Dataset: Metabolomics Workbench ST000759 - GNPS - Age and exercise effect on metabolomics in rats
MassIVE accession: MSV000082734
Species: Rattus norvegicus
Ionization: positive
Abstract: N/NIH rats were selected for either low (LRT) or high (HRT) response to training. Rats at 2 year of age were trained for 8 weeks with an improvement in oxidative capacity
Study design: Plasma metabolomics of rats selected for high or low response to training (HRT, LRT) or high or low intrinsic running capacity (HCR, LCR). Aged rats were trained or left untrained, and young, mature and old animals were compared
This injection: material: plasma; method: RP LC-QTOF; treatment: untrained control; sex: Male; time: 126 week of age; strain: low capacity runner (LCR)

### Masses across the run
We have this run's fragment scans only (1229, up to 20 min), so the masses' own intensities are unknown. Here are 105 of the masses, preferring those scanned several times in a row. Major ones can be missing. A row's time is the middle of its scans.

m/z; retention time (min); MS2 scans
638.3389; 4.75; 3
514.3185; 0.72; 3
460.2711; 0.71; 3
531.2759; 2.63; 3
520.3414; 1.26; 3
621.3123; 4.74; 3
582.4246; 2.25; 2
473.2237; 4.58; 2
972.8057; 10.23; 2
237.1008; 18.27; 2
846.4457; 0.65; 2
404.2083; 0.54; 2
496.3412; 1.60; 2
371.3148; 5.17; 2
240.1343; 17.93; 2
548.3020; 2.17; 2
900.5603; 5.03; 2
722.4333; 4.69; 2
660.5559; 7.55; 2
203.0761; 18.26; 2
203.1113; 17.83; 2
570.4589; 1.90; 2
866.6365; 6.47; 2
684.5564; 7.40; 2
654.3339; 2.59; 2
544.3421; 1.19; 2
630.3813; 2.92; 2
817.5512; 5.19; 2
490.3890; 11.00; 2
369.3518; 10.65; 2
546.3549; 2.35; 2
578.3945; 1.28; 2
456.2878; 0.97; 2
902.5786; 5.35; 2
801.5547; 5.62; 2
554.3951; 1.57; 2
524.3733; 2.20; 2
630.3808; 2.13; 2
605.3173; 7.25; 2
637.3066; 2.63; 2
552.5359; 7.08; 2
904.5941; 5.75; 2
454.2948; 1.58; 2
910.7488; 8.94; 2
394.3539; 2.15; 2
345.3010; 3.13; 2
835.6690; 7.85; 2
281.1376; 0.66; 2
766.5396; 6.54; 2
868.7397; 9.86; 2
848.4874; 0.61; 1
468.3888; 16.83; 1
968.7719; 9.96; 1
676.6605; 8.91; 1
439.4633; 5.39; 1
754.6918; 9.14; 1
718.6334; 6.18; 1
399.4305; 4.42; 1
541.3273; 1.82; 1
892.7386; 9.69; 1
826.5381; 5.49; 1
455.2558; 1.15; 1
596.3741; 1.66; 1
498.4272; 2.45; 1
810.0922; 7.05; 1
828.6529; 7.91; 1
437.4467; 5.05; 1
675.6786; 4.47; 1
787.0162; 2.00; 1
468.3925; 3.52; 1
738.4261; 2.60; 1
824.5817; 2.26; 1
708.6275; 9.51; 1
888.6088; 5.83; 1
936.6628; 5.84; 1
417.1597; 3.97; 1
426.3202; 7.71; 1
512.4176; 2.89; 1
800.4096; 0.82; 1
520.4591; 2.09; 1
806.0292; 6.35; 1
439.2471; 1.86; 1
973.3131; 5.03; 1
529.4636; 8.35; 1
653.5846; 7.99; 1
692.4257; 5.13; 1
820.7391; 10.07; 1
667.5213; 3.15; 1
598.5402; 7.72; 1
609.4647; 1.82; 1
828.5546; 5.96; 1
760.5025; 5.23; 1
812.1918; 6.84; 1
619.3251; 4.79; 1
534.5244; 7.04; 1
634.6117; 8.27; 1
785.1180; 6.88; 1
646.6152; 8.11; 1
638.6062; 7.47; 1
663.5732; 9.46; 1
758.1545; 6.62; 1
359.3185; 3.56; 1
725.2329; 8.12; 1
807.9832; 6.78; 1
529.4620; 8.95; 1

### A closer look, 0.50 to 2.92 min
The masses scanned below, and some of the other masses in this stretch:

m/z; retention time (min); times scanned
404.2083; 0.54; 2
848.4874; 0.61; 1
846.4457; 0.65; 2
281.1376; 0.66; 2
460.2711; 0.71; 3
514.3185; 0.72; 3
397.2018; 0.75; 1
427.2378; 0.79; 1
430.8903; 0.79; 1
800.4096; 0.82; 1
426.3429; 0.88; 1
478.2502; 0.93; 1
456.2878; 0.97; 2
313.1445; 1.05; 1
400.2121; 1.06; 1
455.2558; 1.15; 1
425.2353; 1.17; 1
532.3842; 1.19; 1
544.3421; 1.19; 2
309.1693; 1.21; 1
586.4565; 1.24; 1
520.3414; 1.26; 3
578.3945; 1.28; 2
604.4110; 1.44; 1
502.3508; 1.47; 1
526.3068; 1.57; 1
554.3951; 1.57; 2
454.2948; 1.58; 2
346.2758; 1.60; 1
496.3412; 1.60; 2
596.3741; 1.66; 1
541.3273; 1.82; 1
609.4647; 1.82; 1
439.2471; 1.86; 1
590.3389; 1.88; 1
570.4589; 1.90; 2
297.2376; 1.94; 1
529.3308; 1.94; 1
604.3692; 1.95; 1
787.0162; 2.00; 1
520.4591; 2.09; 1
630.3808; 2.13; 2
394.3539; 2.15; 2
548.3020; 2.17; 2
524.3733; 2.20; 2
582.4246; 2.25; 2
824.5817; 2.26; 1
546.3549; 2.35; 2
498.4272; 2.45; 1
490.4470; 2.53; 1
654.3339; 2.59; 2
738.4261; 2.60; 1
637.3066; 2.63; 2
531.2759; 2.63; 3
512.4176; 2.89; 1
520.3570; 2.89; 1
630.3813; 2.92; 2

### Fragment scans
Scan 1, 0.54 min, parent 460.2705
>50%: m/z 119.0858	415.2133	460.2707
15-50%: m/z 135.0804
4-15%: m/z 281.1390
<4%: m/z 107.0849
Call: Tentative composition C26H38NO6+. Estimated probability 0.59.
Peak assignments: m/z 107.0849 C8H11+ | m/z 119.0858 C9H11+ | m/z 135.0804 C9H11O+ | m/z 281.1390 C15H21O5+ | m/z 415.2133 C24H31O6+ | m/z 460.2707 C26H38NO6+ precursor

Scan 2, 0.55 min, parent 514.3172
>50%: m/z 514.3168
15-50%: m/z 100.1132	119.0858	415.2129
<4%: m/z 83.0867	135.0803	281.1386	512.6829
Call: Low-mass fragments fit 119.0858 C9H11+, 100.1132 C6H14N+, 83.0867 C6H11+. Candidate ion formulas, none certain: C30H44NO6+ 0.47. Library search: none.

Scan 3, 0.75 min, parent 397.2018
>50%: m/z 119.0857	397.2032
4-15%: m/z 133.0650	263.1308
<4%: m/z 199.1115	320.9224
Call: Composition C24H29O5+; not identified further. Estimated probability 0.96.
Chance of each structure for C24H30O6 [M+H-H2O]+: Dimethyldibenzylidene sorbitol, Cc1ccc(C2OC3COC(c4ccc(C)c(C)c4)OC3C(C(O)CO)O2)cc1C 21% | Cc1ccc(C)c(C2OC3COC(c4cc(C)ccc4C)OC3C(C(O)CO)O2)c1 7% | none of these 72%
Peak assignments: m/z 119.0857 C9H11+ | m/z 133.0650 C9H9O+ | m/z 199.1115 C14H15O+ | m/z 397.2032 C24H29O5+ precursor

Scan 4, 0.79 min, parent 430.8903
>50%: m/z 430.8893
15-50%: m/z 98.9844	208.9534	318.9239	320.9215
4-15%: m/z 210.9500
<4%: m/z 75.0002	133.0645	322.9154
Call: Likely inorganic or metal-containing ion. Estimated probability 0.80.

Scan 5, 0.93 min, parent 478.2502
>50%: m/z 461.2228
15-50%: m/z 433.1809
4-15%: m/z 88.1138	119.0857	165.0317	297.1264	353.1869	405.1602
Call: Neutral losses: NH3 to 461.2228. Low-mass fragments fit 119.0857 C9H11+. Formula: undetermined. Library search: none.

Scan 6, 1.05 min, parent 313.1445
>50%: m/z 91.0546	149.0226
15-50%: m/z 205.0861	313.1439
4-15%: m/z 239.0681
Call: Composition C19H21O4+; not identified further. Estimated probability 1.00. Likely class: Benzene and substituted derivatives. Possibly formed in the source.
Peak assignments: m/z 91.0546 C7H7+ | m/z 149.0226 C8H5O3+ | m/z 205.0861 C12H13O3+ | m/z 313.1439 C19H21O4+ precursor

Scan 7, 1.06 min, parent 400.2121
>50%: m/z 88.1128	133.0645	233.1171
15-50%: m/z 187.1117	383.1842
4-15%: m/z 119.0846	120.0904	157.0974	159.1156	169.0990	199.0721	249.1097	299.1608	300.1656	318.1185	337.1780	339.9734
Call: Tentative composition C23H30NO5+. Estimated probability 0.72.
Peak assignments: m/z 133.0645 C9H9O+ | m/z 187.1117 C13H15O+ | m/z 233.1171 C14H17O3+ | m/z 383.1842 C23H27O5+

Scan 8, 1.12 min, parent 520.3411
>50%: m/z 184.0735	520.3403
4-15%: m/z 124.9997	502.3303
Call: Lipid LPC 18:2 (C26H50NO7P, [M+H]+), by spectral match. The chain is known only by its carbons and double bonds. Compound class: lysophosphatidylcholine.
Peak assignments: m/z 124.9997 C2H6O4P+ | m/z 184.0735 C5H15NO4P+ | m/z 502.3303 C26H49NO6P+ | m/z 520.3403 C26H51NO7P+ precursor

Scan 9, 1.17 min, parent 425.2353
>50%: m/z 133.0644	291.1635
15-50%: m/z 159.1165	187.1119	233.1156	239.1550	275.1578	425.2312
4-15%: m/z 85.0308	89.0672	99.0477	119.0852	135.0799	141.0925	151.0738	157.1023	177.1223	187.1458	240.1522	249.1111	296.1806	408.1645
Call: Low-mass fragments fit 157.1023 C12H13+, 141.0925 C8H13O2+, 119.0852 C9H11+. Formula: undetermined. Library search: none.

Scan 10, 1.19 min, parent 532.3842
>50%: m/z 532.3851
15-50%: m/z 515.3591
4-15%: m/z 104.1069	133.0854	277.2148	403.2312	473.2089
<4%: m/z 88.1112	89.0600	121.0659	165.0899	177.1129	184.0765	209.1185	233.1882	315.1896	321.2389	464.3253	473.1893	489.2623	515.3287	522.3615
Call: Composition C28H54NO8+; not identified further. Estimated probability 1.00. Likely class: Benzene and substituted derivatives.
Peak assignments: m/z 121.0659 C8H9O+ | m/z 184.0765 C12H10NO+ | m/z 209.1185 C12H17O3+ | m/z 403.2312 C20H35O8+ | m/z 464.3253 C23H46NO8+ | m/z 515.3591 C28H51O8+ | m/z 532.3851 C28H54NO8+ precursor

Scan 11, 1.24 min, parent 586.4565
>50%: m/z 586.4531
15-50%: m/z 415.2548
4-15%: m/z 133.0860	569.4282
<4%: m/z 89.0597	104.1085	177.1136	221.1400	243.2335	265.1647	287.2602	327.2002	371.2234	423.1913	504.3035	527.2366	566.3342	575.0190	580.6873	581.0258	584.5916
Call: Likely formula C29H60O10 ([M+NH4]+, ion C29H64NO10+). Estimated probability 0.92. Likely class: Organooxygen compounds.
Chance of each structure for C29H60O10 [M+NH4]+: CCCCCCCCCCCOCCOCCOCCOCCOCCOCCOCCOCCOCCO 24% | CCCCCCCCCC(C)OCCOCCOCCOCCOCCOCCOCCOCCOCCO (in silico) 5% | none of these 71%
Peak assignments: m/z 89.0597 C4H9O2+ | m/z 133.0860 C6H13O3+ | m/z 177.1136 C8H17O4+ | m/z 221.1400 C10H21O5+ | m/z 243.2335 C15H31O2+ | m/z 265.1647 C12H25O6+ | m/z 287.2602 C17H35O3+ | m/z 327.2002 C14H31O8+ | m/z 415.2548 C18H39O10+ | m/z 569.4282 C29H61O10+ | m/z 586.4531 C29H64NO10+ precursor

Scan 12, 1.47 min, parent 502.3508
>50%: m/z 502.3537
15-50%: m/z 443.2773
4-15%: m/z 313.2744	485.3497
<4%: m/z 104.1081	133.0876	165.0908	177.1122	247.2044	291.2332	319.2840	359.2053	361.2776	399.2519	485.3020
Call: Neutral losses: C3H9N to 443.2773. Low-mass fragments fit 104.1081 C5H14NO+. Formula: undetermined. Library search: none.

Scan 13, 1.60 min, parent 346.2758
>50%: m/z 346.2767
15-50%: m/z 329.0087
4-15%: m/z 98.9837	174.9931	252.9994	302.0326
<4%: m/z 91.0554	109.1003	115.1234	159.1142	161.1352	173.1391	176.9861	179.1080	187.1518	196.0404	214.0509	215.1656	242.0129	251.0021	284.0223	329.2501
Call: Low-mass fragments fit 115.1234 C6H15N2+, 91.0554 C7H7+. Formula: undetermined. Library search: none.

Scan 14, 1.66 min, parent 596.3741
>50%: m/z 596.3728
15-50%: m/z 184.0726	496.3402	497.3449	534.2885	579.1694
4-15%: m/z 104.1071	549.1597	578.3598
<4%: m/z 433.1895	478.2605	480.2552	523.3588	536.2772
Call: lysophosphatidylcholine; LPC 24:6; C32H54NO7P; [M+H]+. The chain is known only by its carbons and double bonds.
Peak assignments: m/z 104.1071 C5H14NO+ | m/z 184.0726 C5H15NO4P+ | m/z 480.2552 C25H39NO6P+ | m/z 523.3588 C30H52O5P+ | m/z 578.3598 C32H53NO6P+ | m/z 596.3728 C32H55NO7P+ precursor

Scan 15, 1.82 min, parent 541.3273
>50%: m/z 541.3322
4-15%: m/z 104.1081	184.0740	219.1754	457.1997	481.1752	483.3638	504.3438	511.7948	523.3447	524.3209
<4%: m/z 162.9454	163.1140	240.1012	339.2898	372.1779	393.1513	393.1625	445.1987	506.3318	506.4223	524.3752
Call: Low-mass fragments fit 104.1081 C5H14NO+. Commonly read as 104.1081 (choline), though other structures fit. Formula: undetermined. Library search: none.

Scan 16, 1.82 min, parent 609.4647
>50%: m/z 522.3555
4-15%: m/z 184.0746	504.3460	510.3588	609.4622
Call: Candidate ion formulas, none certain: C38H61N2O4+ 0.23. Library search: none.

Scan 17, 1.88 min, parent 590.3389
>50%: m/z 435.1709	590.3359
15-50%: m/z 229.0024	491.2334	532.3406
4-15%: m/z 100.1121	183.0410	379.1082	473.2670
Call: Low-mass fragments fit 100.1121 C6H14N+. Candidate ion formulas, none certain: C29H54NO7P2+ 0.22. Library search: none.

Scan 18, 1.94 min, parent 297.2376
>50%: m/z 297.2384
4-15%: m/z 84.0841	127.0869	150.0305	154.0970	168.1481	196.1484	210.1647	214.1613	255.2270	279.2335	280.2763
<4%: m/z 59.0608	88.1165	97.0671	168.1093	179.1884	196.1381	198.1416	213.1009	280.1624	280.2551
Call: Neutral losses: C2H2O to 255.2270. Low-mass fragments fit 59.0608 C2H7N2+. Formula: undetermined. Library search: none.

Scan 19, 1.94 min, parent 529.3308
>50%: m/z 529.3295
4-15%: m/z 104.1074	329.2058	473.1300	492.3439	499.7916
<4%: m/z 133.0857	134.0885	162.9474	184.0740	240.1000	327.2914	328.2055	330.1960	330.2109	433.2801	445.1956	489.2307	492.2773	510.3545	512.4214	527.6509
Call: Low-mass fragments fit 104.1074 C5H14NO+. Commonly read as 104.1074 (choline), though other structures fit. Formula: undetermined. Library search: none.

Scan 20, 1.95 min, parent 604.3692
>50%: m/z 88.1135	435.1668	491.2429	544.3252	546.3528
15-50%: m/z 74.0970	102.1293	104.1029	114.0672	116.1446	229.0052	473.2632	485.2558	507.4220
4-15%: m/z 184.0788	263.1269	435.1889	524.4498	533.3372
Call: Low-mass fragments fit 116.1446 C7H18N+, 74.0970 C4H12N+. Formula: undetermined. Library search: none.

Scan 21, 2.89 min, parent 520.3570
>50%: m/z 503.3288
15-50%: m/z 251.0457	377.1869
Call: Likely formula C30H47O4P ([M+NH4]+, ion C30H51NO4P+). Estimated probability 0.74. Likely class: Organic phosphoric acids and derivatives.
Chance of each structure for C30H47O4P [M+NH4]+: bis(4-nonylphenyl) hydrogen phosphate, CCCCCCCCCc1ccc(OP(=O)(O)Oc2ccc(CCCCCCCCC)cc2)cc1 24% | bis(2-nonylphenyl) hydrogen phosphate, CCCCCCCCCc1ccccc1OP(=O)(O)Oc1ccccc1CCCCCCCCC 11% | CC(C)CCCCCCc1ccc(OP(=O)(O)Oc2ccc(CCCCCCC(C)C)cc2)cc1 (in silico) 4% | CCCCCCCCCc1cccc(OP(=O)(O)Oc2cccc(CCCCCCCCC)c2)c1 (in silico) 3% | none of these 58%
Peak assignments: m/z 251.0457 C12H12O4P+ | m/z 377.1869 C21H30O4P+ | m/z 503.3288 C30H48O4P+

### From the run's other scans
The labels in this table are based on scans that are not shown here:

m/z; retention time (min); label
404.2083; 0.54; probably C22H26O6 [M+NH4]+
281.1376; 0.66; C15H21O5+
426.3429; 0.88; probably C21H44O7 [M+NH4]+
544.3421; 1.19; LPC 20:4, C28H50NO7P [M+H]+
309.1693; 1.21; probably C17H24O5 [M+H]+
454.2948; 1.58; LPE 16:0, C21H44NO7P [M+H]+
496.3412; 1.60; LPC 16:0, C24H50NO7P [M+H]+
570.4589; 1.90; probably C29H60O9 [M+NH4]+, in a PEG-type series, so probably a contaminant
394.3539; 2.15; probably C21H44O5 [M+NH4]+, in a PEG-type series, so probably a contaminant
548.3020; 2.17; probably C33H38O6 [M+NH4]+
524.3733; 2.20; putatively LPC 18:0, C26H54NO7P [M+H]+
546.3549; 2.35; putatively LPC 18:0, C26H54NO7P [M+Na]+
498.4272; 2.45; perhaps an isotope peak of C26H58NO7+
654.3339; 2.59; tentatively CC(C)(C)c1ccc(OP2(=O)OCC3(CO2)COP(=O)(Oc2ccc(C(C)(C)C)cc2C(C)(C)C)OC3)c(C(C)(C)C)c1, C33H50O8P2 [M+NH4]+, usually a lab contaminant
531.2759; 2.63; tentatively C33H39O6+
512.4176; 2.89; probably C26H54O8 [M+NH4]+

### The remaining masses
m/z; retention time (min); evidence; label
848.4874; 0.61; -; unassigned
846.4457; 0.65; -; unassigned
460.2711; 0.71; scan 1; tentatively C26H38NO6+
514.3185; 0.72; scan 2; unassigned
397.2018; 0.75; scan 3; C24H29O5+
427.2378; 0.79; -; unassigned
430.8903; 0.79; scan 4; probably an inorganic or metal-containing ion
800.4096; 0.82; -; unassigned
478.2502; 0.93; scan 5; unassigned
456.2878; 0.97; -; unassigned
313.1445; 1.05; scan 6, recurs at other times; C19H21O4+ (perhaps background, or a peak's tail)
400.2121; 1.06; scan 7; tentatively C23H30NO5+
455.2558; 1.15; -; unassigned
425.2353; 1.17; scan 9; unassigned
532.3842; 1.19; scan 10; C28H54NO8+
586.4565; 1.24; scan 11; probably C29H60O10 [M+NH4]+
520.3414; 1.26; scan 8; putatively LPC 18:2, C26H50NO7P [M+H]+
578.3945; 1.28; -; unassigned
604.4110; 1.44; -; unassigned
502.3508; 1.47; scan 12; unassigned
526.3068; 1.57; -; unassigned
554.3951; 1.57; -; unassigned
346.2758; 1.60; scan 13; unassigned
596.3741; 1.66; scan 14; LPC 24:6, C32H54NO7P [M+H]+
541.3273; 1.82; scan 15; unassigned
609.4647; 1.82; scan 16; unassigned
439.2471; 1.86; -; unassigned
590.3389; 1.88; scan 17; unassigned
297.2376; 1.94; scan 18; unassigned
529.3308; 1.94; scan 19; unassigned
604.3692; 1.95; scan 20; unassigned
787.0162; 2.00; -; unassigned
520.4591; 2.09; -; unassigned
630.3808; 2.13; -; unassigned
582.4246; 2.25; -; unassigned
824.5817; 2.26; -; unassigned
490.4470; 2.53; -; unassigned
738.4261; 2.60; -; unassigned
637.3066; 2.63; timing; probably [M+H]+ of the molecule that gives 654.3339 (C33H50O8P2), usually a lab contaminant
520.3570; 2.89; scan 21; probably C30H47O4P [M+NH4]+
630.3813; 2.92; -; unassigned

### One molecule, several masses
- At 2.59 min, 2 masses probably come from one molecule, tentatively CC(C)(C)c1ccc(OP2(=O)OCC3(CO2)COP(=O)(Oc2ccc(C(C)(C)C)cc2C(C)(C)C)OC3)c(C(C)(C)C)c1 (C33H50O8P2), usually a lab contaminant: 654.3339 [M+NH4]+ and 637.3066 [M+H]+.